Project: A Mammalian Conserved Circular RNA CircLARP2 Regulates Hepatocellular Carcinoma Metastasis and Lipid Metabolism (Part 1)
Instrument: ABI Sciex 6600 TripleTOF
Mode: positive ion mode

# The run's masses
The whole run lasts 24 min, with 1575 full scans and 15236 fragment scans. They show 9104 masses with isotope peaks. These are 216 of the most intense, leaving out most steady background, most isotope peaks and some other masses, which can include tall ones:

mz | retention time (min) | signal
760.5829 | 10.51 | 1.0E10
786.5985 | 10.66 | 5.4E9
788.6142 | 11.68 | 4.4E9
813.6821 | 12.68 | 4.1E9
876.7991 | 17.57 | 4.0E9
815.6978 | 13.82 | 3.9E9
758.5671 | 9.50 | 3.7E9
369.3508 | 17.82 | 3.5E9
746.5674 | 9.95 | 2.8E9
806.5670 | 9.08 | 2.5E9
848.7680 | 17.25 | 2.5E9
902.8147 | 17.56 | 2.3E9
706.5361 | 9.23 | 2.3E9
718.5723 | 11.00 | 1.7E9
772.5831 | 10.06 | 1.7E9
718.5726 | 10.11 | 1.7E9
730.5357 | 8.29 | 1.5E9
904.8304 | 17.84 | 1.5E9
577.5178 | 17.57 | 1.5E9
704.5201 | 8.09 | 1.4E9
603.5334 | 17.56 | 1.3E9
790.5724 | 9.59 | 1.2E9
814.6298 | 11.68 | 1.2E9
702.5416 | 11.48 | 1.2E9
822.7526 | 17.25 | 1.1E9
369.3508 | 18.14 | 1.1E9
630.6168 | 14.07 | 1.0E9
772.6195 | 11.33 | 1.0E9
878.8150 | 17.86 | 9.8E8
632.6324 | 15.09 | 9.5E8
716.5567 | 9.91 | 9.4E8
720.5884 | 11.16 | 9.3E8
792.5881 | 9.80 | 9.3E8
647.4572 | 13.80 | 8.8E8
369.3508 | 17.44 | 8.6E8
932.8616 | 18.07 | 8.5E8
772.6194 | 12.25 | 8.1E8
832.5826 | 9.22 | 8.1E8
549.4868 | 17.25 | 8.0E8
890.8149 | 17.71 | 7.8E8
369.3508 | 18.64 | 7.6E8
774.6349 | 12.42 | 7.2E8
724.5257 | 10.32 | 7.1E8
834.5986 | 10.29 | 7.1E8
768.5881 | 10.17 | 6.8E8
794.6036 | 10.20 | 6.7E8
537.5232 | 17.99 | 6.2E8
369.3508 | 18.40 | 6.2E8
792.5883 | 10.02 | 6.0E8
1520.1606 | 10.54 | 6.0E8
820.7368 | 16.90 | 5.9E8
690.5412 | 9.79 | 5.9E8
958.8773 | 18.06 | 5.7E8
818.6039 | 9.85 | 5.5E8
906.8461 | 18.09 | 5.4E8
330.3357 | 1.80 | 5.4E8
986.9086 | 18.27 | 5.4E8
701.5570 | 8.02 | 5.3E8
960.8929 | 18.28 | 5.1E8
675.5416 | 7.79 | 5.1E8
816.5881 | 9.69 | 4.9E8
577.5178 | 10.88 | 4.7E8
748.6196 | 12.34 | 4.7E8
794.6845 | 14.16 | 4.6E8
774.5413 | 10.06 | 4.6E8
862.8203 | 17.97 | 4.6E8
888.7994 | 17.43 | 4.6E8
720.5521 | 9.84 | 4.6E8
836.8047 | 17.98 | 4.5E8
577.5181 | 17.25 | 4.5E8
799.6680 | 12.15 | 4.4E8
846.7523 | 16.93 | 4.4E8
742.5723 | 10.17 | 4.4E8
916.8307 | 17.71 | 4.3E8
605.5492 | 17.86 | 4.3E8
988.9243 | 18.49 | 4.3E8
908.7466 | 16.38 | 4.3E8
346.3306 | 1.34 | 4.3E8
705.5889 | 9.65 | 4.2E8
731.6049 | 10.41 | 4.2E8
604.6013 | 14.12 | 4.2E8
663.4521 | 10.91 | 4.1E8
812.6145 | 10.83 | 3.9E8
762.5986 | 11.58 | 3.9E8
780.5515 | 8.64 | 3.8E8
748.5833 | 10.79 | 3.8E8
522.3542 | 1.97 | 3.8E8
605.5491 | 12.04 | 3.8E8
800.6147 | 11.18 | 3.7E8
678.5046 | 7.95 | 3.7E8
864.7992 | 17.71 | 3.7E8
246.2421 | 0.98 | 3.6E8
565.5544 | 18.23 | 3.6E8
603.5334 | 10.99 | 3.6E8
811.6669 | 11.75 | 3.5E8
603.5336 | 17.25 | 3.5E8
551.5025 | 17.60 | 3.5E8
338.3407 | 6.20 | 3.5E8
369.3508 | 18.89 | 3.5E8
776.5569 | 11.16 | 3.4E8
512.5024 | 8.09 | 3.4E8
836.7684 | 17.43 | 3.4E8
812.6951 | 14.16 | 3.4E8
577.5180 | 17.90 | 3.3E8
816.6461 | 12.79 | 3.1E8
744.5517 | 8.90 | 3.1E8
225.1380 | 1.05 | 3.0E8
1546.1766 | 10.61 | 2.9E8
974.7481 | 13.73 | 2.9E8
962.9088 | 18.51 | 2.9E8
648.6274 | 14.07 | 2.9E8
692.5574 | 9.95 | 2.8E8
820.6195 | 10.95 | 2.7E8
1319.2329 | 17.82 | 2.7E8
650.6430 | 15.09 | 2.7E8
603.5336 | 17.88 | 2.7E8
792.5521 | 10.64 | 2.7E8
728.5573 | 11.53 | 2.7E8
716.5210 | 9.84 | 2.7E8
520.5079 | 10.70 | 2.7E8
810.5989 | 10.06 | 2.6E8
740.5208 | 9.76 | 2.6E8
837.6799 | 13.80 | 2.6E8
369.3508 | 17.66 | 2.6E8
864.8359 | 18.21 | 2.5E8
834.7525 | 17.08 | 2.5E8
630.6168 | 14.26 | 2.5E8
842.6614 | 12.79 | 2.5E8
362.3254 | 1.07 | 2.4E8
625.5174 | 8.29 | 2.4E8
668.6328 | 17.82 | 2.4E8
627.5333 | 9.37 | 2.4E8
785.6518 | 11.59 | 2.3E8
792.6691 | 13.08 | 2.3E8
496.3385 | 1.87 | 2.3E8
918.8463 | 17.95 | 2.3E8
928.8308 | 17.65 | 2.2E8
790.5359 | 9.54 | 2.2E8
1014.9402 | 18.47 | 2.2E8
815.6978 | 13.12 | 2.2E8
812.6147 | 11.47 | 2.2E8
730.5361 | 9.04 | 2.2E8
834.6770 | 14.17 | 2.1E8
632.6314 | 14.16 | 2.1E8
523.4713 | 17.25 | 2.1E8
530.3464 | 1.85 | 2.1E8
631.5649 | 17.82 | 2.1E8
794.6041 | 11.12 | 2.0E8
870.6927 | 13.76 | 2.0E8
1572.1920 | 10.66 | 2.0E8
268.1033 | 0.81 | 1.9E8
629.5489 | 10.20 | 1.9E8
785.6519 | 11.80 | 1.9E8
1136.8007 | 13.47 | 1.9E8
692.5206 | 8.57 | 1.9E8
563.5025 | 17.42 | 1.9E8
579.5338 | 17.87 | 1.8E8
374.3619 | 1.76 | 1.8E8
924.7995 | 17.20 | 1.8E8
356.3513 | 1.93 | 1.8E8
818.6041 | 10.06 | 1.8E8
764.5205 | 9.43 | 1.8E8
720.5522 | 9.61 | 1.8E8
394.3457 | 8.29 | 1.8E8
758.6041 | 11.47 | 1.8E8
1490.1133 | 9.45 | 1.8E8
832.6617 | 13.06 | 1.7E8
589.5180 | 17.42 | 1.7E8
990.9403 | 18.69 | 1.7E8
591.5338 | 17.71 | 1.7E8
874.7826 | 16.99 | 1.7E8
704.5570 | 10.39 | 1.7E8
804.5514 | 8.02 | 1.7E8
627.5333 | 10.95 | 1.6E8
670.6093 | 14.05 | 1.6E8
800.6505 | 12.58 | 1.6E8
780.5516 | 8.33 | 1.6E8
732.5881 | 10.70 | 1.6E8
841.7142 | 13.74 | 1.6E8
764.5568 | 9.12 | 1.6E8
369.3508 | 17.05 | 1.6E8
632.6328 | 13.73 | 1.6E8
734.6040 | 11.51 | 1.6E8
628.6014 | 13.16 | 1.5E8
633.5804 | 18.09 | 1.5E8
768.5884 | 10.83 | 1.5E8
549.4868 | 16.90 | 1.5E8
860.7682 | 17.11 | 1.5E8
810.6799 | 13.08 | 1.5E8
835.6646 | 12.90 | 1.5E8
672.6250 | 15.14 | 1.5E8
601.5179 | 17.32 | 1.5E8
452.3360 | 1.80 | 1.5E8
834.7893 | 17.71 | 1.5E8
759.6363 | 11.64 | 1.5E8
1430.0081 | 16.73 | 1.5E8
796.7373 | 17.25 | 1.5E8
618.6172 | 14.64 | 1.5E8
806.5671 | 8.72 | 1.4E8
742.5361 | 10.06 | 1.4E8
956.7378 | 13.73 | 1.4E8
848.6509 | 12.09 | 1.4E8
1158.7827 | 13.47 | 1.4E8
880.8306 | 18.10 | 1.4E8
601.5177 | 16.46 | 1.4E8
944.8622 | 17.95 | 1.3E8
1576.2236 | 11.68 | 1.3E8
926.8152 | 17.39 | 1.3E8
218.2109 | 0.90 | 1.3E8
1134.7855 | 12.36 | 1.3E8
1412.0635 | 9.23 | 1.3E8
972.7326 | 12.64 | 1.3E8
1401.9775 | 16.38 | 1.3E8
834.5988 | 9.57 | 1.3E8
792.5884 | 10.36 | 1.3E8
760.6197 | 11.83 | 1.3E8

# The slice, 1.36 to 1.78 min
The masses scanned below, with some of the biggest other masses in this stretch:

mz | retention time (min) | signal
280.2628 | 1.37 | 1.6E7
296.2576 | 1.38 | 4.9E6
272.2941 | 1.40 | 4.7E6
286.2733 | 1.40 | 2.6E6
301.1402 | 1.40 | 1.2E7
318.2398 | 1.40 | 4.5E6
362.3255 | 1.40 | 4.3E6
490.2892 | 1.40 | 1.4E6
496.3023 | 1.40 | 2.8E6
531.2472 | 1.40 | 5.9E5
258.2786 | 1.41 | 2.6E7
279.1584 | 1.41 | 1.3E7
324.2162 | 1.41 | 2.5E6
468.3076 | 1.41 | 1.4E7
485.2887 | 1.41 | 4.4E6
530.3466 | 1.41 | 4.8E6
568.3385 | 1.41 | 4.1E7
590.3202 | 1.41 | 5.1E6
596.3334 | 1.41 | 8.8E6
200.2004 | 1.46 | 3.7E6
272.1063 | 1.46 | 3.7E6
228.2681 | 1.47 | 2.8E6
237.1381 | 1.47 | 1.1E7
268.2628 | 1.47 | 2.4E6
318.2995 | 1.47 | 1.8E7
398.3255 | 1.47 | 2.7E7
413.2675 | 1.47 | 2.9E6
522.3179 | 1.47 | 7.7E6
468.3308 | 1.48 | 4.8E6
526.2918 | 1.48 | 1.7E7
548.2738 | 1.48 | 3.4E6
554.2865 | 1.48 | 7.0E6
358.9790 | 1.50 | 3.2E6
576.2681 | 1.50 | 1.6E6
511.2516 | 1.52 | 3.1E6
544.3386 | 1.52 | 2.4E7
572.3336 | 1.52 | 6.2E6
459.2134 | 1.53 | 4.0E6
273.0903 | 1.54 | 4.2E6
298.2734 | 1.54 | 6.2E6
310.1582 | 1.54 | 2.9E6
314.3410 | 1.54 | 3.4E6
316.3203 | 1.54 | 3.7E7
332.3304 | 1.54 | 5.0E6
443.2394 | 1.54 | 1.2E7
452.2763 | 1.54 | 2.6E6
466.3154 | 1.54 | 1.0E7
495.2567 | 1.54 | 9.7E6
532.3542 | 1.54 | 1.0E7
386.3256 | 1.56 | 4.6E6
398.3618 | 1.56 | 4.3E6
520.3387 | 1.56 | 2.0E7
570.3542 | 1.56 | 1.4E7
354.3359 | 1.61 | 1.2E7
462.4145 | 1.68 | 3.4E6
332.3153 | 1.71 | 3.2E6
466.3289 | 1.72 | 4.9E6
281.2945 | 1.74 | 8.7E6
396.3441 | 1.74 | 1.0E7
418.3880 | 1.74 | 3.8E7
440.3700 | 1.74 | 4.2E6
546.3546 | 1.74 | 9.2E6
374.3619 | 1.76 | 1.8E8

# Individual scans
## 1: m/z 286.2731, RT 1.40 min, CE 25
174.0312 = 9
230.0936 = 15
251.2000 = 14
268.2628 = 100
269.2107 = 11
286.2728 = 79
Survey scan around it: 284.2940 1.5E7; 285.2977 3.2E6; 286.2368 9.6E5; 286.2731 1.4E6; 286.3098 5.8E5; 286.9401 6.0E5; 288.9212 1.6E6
C17H36NO2+; most likely C17H35NO2 as [M+H]+. No structure assigned. Confidence 0.94.

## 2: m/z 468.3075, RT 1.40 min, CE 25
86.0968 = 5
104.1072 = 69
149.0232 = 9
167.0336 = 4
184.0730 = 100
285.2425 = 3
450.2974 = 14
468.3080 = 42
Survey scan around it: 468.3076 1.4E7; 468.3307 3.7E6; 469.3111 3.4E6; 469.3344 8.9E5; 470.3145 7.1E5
lysophosphatidylcholine; LPC 14:0; C22H46NO7P; [M+H]+.

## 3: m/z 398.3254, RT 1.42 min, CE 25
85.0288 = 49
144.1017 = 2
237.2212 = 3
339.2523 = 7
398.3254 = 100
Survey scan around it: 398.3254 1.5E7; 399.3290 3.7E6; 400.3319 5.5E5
C23H44NO4+; most likely C23H44NO4 as [M]+. No structure assigned. Confidence 0.99. Likely class: Fatty Acyls.

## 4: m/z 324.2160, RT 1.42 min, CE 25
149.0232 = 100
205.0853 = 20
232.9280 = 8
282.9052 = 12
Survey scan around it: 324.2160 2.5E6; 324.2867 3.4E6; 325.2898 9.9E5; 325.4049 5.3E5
Composition C18H30NO4+; not identified further. Confidence 0.92. Likely class: Benzene and substituted derivatives.

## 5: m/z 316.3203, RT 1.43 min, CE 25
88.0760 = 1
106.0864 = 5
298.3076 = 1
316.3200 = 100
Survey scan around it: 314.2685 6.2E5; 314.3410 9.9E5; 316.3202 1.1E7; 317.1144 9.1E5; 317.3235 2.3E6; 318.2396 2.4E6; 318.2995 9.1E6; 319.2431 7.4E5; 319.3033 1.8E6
Composition C19H42NO2+; not identified further. Confidence 1.00.

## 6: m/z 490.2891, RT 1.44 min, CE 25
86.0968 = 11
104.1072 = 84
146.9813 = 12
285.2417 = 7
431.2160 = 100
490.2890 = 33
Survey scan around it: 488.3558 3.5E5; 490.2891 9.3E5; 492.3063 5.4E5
Appears at about the same time as scan 2, and together they fit one molecule, C22H46NO7P, as [M+H]+ there and [M+Na]+ here. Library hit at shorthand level: LPC 14:0 | C22H46NO7P | [M+Na]+. Branching and the place of the chain on the backbone are not determined. Belongs to lysophosphatidylcholine.

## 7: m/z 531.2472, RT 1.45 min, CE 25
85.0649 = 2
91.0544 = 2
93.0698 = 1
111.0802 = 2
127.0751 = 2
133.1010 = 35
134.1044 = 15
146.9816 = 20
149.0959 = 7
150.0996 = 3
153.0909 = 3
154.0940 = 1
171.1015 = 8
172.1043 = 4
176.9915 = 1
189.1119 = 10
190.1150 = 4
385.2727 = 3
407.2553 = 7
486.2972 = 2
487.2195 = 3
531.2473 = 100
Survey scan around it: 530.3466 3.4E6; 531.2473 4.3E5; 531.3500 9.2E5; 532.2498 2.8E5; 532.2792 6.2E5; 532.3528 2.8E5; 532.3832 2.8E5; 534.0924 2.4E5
Composition C27H41NaO7P+; not identified further. Another ion of the same compound would help confirm this. Confidence 0.97.

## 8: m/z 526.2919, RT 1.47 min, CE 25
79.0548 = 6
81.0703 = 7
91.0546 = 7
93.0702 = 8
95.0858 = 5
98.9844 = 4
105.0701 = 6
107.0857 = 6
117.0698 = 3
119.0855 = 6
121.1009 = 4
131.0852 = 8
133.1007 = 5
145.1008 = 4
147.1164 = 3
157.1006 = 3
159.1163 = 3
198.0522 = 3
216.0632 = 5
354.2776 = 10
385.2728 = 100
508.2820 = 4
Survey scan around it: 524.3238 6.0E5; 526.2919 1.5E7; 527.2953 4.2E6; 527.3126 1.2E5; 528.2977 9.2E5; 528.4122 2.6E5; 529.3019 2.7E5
LPE 22:6, C27H44NO7P, [M+H]+; lysophosphatidylethanolamine by its class-specific fragments.

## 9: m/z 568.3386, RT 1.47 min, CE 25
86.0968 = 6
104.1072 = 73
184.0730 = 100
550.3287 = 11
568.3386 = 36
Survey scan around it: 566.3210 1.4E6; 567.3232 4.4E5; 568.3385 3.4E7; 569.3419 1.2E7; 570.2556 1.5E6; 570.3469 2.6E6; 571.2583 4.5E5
Lipid: LPC 22:6 (C30H50NO7P, [M+H]+).

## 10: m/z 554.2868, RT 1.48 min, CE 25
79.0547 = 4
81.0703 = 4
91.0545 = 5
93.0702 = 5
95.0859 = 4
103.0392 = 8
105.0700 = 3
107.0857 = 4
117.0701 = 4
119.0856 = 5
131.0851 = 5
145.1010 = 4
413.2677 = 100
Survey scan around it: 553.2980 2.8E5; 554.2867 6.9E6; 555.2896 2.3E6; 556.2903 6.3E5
Level 3: related to LPE 22:6, with +CO (+27.9949 Da). 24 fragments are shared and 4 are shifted. So [M+H]+ of C28H44NO8P. The scaffold is a hypothesis.

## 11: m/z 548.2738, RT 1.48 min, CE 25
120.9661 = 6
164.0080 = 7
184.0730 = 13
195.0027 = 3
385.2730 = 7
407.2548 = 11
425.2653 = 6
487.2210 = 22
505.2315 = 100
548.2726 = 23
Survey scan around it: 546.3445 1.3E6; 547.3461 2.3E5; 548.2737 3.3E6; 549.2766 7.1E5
Elutes with scan 8, and together they fit one molecule, C27H44NO7P, as [M+H]+ there and [M+Na]+ here. That would make the ion C27H44NNaO7P+.

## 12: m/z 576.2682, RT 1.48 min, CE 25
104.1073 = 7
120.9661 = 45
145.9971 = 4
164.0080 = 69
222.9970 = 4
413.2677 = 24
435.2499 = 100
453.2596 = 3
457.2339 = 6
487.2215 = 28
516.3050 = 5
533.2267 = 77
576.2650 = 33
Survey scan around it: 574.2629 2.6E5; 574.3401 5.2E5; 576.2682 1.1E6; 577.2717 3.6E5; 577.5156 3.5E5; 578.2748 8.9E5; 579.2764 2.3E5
Comes out with scan 10, and the two masses fit one molecule, C28H44NO8P, as [M+H]+ there and [M+Na]+ here. Going by this scan only: Losses from the precursor: C2H8NO4P to 435.2499. Fragments with one fitting formula: 104.1073 C5H14NO+. No confident formula. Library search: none.

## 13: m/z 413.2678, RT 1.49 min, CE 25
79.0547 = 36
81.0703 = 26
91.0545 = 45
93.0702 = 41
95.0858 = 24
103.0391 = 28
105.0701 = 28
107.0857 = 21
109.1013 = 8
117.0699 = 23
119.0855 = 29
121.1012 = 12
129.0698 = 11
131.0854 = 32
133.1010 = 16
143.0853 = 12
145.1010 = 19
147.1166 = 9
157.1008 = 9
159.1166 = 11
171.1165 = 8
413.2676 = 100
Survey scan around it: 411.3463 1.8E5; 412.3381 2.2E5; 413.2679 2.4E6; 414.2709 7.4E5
Composition C26H37O4+; not identified further. Confidence 0.99.

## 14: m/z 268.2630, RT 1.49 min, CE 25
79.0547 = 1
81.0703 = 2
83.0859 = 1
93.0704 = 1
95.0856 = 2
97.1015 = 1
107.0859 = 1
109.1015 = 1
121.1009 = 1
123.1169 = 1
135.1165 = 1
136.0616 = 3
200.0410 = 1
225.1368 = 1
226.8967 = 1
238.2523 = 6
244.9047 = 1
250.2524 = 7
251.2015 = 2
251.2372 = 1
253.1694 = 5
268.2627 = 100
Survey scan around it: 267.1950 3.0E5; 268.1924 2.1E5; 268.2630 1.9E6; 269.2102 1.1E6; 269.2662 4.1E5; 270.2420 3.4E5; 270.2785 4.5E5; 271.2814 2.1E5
Composition C17H34NO+; not identified further. Confidence 1.00.

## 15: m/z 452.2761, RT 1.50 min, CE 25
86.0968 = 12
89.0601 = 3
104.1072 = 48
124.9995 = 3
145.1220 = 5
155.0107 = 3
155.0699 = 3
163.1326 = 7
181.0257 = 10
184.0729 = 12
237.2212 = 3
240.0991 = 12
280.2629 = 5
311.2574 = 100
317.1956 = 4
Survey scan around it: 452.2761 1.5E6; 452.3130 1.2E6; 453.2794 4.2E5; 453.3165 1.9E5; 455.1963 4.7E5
Composition C21H43NO7P+; not identified further. Confidence 1.00. Likely class: Glycerophospholipids.

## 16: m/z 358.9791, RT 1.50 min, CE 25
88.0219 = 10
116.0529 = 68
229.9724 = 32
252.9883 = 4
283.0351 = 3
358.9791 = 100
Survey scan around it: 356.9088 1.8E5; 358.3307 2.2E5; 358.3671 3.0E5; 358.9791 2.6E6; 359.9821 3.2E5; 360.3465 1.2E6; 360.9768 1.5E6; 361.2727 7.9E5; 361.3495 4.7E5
Probably not a sample metabolite as such: aluminium adduct ion, AlC15H8O7S+. Confidence 0.62.

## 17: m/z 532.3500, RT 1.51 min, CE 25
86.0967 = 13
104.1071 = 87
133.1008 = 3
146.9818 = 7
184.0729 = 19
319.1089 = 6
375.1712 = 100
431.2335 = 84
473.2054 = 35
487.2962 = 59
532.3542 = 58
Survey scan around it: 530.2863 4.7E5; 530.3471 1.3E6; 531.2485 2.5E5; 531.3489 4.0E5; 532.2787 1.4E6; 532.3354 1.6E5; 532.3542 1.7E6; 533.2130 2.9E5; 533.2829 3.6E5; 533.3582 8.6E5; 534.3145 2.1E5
Fragments with one fitting formula: 104.1071 C5H14NO+, 86.0967 C5H12N+. Possible markers: 104.1071 (choline). No confident formula. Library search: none.

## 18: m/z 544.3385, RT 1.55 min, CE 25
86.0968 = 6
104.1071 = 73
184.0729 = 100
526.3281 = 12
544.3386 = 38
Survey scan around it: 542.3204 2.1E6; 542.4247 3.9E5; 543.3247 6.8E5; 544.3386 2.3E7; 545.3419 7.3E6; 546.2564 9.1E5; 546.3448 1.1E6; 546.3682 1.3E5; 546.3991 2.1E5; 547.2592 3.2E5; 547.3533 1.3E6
Fragments are those of a lysophosphatidylcholine. Mass fits LPC 20:4, C28H50NO7P, as [M+H]+.

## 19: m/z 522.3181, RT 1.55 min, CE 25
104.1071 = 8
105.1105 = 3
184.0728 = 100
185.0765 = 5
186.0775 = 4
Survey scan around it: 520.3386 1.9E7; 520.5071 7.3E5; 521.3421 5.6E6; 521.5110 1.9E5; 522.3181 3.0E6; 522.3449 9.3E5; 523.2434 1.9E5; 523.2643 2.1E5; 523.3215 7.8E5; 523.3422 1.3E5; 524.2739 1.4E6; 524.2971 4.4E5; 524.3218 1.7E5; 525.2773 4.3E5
C25H49NO8P+; most likely C25H48NO8P as [M+H]+. No structure assigned. Confidence 0.90. Likely class: Glycerophospholipids.

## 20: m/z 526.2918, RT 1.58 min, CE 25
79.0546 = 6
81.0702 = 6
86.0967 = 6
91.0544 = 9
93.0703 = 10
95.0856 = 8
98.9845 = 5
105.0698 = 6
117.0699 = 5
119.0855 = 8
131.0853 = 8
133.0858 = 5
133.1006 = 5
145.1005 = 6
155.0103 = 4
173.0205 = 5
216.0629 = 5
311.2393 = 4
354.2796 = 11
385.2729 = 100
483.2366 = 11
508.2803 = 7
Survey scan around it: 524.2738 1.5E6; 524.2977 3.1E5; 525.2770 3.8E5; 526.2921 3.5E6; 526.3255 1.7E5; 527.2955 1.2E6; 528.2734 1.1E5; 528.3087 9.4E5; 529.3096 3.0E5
[M+H]+ of LPE 22:6, C27H44NO7P (rule-based lipid annotation). The chain is known only by its carbons and double bonds.

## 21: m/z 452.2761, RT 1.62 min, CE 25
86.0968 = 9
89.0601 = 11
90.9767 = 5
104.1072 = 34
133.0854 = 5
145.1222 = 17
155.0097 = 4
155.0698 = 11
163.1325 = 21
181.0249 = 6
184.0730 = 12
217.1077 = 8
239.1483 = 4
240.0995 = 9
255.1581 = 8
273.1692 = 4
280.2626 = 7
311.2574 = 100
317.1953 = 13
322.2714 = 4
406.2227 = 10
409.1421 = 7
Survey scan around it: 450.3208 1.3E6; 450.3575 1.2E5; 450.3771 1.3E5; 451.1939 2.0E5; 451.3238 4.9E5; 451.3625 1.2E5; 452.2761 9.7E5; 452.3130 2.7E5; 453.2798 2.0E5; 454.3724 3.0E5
Composition C21H43NO7P+; not identified further. Confidence 0.99.

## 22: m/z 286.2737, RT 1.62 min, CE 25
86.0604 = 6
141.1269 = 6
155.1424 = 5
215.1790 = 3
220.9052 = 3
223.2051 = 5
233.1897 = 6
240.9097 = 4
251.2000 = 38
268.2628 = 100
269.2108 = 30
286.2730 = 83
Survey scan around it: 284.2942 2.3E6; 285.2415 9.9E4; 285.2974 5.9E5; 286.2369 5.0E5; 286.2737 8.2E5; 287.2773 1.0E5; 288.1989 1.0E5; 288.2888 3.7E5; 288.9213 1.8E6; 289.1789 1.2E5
C17H36NO2+; most likely C17H35NO2 as [M+H]+. No structure assigned. Confidence 0.93.

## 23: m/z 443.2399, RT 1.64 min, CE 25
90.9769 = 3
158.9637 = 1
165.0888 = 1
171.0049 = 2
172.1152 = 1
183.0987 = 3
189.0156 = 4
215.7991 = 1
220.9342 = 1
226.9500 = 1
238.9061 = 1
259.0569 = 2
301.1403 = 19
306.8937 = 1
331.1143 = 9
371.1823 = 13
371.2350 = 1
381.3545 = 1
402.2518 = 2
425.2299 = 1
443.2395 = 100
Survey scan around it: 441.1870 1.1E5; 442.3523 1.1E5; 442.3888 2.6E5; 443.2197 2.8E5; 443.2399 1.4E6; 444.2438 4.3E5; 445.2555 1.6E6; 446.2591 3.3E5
C24H36NaO6+; most likely C24H36O6 as [M+Na]+. No structure assigned. Confidence 0.89. Likely class: Benzene and substituted derivatives.

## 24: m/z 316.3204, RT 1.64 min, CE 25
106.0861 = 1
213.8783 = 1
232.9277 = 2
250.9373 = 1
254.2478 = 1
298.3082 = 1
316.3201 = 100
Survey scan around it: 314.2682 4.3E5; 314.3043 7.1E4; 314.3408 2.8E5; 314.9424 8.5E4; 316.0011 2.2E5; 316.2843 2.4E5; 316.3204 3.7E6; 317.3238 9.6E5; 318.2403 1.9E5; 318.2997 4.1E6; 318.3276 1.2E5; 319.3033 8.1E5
Composition C19H42NO2+; not identified further.

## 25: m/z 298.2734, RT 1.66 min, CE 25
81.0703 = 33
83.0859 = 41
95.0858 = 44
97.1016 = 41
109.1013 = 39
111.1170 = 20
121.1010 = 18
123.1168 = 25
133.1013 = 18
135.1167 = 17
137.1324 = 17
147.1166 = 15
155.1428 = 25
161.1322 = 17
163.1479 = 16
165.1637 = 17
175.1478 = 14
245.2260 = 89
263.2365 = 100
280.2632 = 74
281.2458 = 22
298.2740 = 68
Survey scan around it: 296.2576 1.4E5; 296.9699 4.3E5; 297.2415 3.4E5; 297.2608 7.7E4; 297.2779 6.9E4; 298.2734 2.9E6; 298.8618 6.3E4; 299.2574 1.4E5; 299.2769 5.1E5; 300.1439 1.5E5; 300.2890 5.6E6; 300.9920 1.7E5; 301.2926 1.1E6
Composition C18H36NO2+; not identified further. Confidence 1.00. Likely class: Fatty Acyls.

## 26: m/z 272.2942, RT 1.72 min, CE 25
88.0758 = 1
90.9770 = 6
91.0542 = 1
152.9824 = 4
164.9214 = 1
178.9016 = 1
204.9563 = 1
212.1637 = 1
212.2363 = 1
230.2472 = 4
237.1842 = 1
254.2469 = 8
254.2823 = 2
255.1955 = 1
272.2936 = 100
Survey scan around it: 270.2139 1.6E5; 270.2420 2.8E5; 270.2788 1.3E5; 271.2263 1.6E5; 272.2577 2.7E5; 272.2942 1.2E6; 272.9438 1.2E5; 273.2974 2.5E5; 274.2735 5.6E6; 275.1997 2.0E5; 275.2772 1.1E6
Losses from the precursor: C3H6 to 230.2472. Composition C17H38NO+; not identified further. A better scan would help confirm this.

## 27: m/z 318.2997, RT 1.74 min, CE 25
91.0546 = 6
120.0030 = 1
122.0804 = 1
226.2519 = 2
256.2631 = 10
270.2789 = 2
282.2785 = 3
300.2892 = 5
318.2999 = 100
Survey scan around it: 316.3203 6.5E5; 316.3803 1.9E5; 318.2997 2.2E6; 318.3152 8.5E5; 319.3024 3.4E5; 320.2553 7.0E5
C18H40NO3+; most likely C18H39NO3 as [M+H]+. No structure assigned. Confidence 0.96.

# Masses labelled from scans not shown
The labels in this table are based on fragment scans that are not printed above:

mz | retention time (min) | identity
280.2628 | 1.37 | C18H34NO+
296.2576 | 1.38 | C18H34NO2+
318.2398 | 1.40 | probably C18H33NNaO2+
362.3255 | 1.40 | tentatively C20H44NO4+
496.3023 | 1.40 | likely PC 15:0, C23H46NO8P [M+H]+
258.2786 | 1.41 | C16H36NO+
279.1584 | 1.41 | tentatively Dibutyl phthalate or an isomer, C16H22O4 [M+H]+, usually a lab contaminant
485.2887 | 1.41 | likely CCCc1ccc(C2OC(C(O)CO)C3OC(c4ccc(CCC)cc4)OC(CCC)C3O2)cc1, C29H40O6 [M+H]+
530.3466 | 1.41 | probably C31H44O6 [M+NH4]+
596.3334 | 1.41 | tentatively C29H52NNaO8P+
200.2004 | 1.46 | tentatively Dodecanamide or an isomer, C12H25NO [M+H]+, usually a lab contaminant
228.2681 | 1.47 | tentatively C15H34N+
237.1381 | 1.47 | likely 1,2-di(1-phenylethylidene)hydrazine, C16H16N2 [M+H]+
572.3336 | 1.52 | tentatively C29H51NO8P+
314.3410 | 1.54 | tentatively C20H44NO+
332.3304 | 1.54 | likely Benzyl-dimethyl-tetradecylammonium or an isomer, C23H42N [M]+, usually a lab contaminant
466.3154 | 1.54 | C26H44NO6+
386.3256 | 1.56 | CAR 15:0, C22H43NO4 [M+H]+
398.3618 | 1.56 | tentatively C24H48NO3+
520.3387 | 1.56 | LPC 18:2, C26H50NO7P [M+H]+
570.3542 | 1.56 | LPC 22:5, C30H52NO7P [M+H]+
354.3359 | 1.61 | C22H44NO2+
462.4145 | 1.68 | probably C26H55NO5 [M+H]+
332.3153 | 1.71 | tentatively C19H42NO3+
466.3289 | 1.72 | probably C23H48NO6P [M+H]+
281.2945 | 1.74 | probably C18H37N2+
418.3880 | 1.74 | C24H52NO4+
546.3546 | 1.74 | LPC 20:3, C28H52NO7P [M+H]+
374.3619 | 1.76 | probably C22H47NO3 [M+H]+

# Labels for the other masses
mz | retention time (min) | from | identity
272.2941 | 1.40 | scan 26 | probably C17H38NO+
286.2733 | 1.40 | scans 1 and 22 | probably C17H35NO2 [M+H]+
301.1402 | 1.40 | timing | probably [M+Na]+ of the molecule that gives 279.1584 (tentatively Dibutyl phthalate or an isomer), usually a lab contaminant
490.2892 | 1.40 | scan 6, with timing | probably [M+Na]+ of the molecule that gives 468.3076 (LPC 14:0)
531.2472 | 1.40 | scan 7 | probably C27H41NaO7P+
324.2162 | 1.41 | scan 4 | C18H30NO4+
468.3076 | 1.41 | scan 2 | LPC 14:0, C22H46NO7P [M+H]+
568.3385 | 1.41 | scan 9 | LPC 22:6, C30H50NO7P [M+H]+
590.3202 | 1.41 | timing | probably [M+Na]+ of the molecule that gives 568.3385 (LPC 22:6)
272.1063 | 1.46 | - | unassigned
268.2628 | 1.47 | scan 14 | C17H34NO+
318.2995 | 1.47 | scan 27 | probably C18H39NO3 [M+H]+
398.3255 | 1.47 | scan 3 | probably C23H44NO4 [M]+
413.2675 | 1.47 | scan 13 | C26H37O4+
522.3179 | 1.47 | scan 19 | probably C25H48NO8P [M+H]+
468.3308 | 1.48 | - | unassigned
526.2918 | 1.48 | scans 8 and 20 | LPE 22:6, C27H44NO7P [M+H]+
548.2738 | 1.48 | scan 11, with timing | probably [M+Na]+ of the molecule that gives 526.2918 (LPE 22:6)
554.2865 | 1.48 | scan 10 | probably C28H44NO8P [M+H]+
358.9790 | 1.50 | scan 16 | probably an aluminium adduct ion
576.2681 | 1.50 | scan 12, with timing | probably [M+Na]+ of the molecule that gives 554.2865 (C28H44NO8P)
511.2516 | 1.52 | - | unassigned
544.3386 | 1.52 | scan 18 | LPC 20:4, C28H50NO7P [M+H]+
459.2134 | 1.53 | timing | probably [M+K]+ of the molecule that gives 443.2394 (C24H36O6)
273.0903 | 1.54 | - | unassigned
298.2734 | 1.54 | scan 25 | C18H36NO2+
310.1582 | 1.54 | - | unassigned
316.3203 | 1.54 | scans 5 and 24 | C19H42NO2+
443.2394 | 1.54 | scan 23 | probably C24H36O6 [M+Na]+
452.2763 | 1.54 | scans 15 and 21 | C21H43NO7P+
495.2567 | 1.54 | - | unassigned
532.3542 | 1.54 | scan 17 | unassigned
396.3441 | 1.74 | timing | probably [M+Na]+ of the molecule that gives 374.3619 (C22H47NO3)
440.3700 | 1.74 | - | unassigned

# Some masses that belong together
- At 1.41 min, 2 masses probably come from one molecule, LPC 22:6 (C30H50NO7P): 568.3385 [M+H]+ and 590.3202 [M+Na]+.
- At 1.41 min, 2 masses probably come from one molecule, LPC 14:0 (C22H46NO7P): 468.3076 [M+H]+ and 490.2892 [M+Na]+.
- At 1.41 min, 2 masses probably come from one molecule, tentatively Dibutyl phthalate or an isomer (C16H22O4), usually a lab contaminant: 279.1584 [M+H]+ and 301.1402 [M+Na]+.
- At 1.48 min, 2 masses probably come from one molecule, LPE 22:6 (C27H44NO7P): 526.2918 [M+H]+ and 548.2738 [M+Na]+.
- At 1.48 min, 2 masses probably come from one molecule, C28H44NO8P: 554.2865 [M+H]+ and 576.2681 [M+Na]+.
- At 1.54 min, 2 masses probably come from one molecule, C24H36O6: 443.2394 [M+Na]+ and 459.2134 [M+K]+.
- At 1.76 min, 2 masses probably come from one molecule, C22H47NO3: 374.3619 [M+H]+ and 396.3441 [M+Na]+.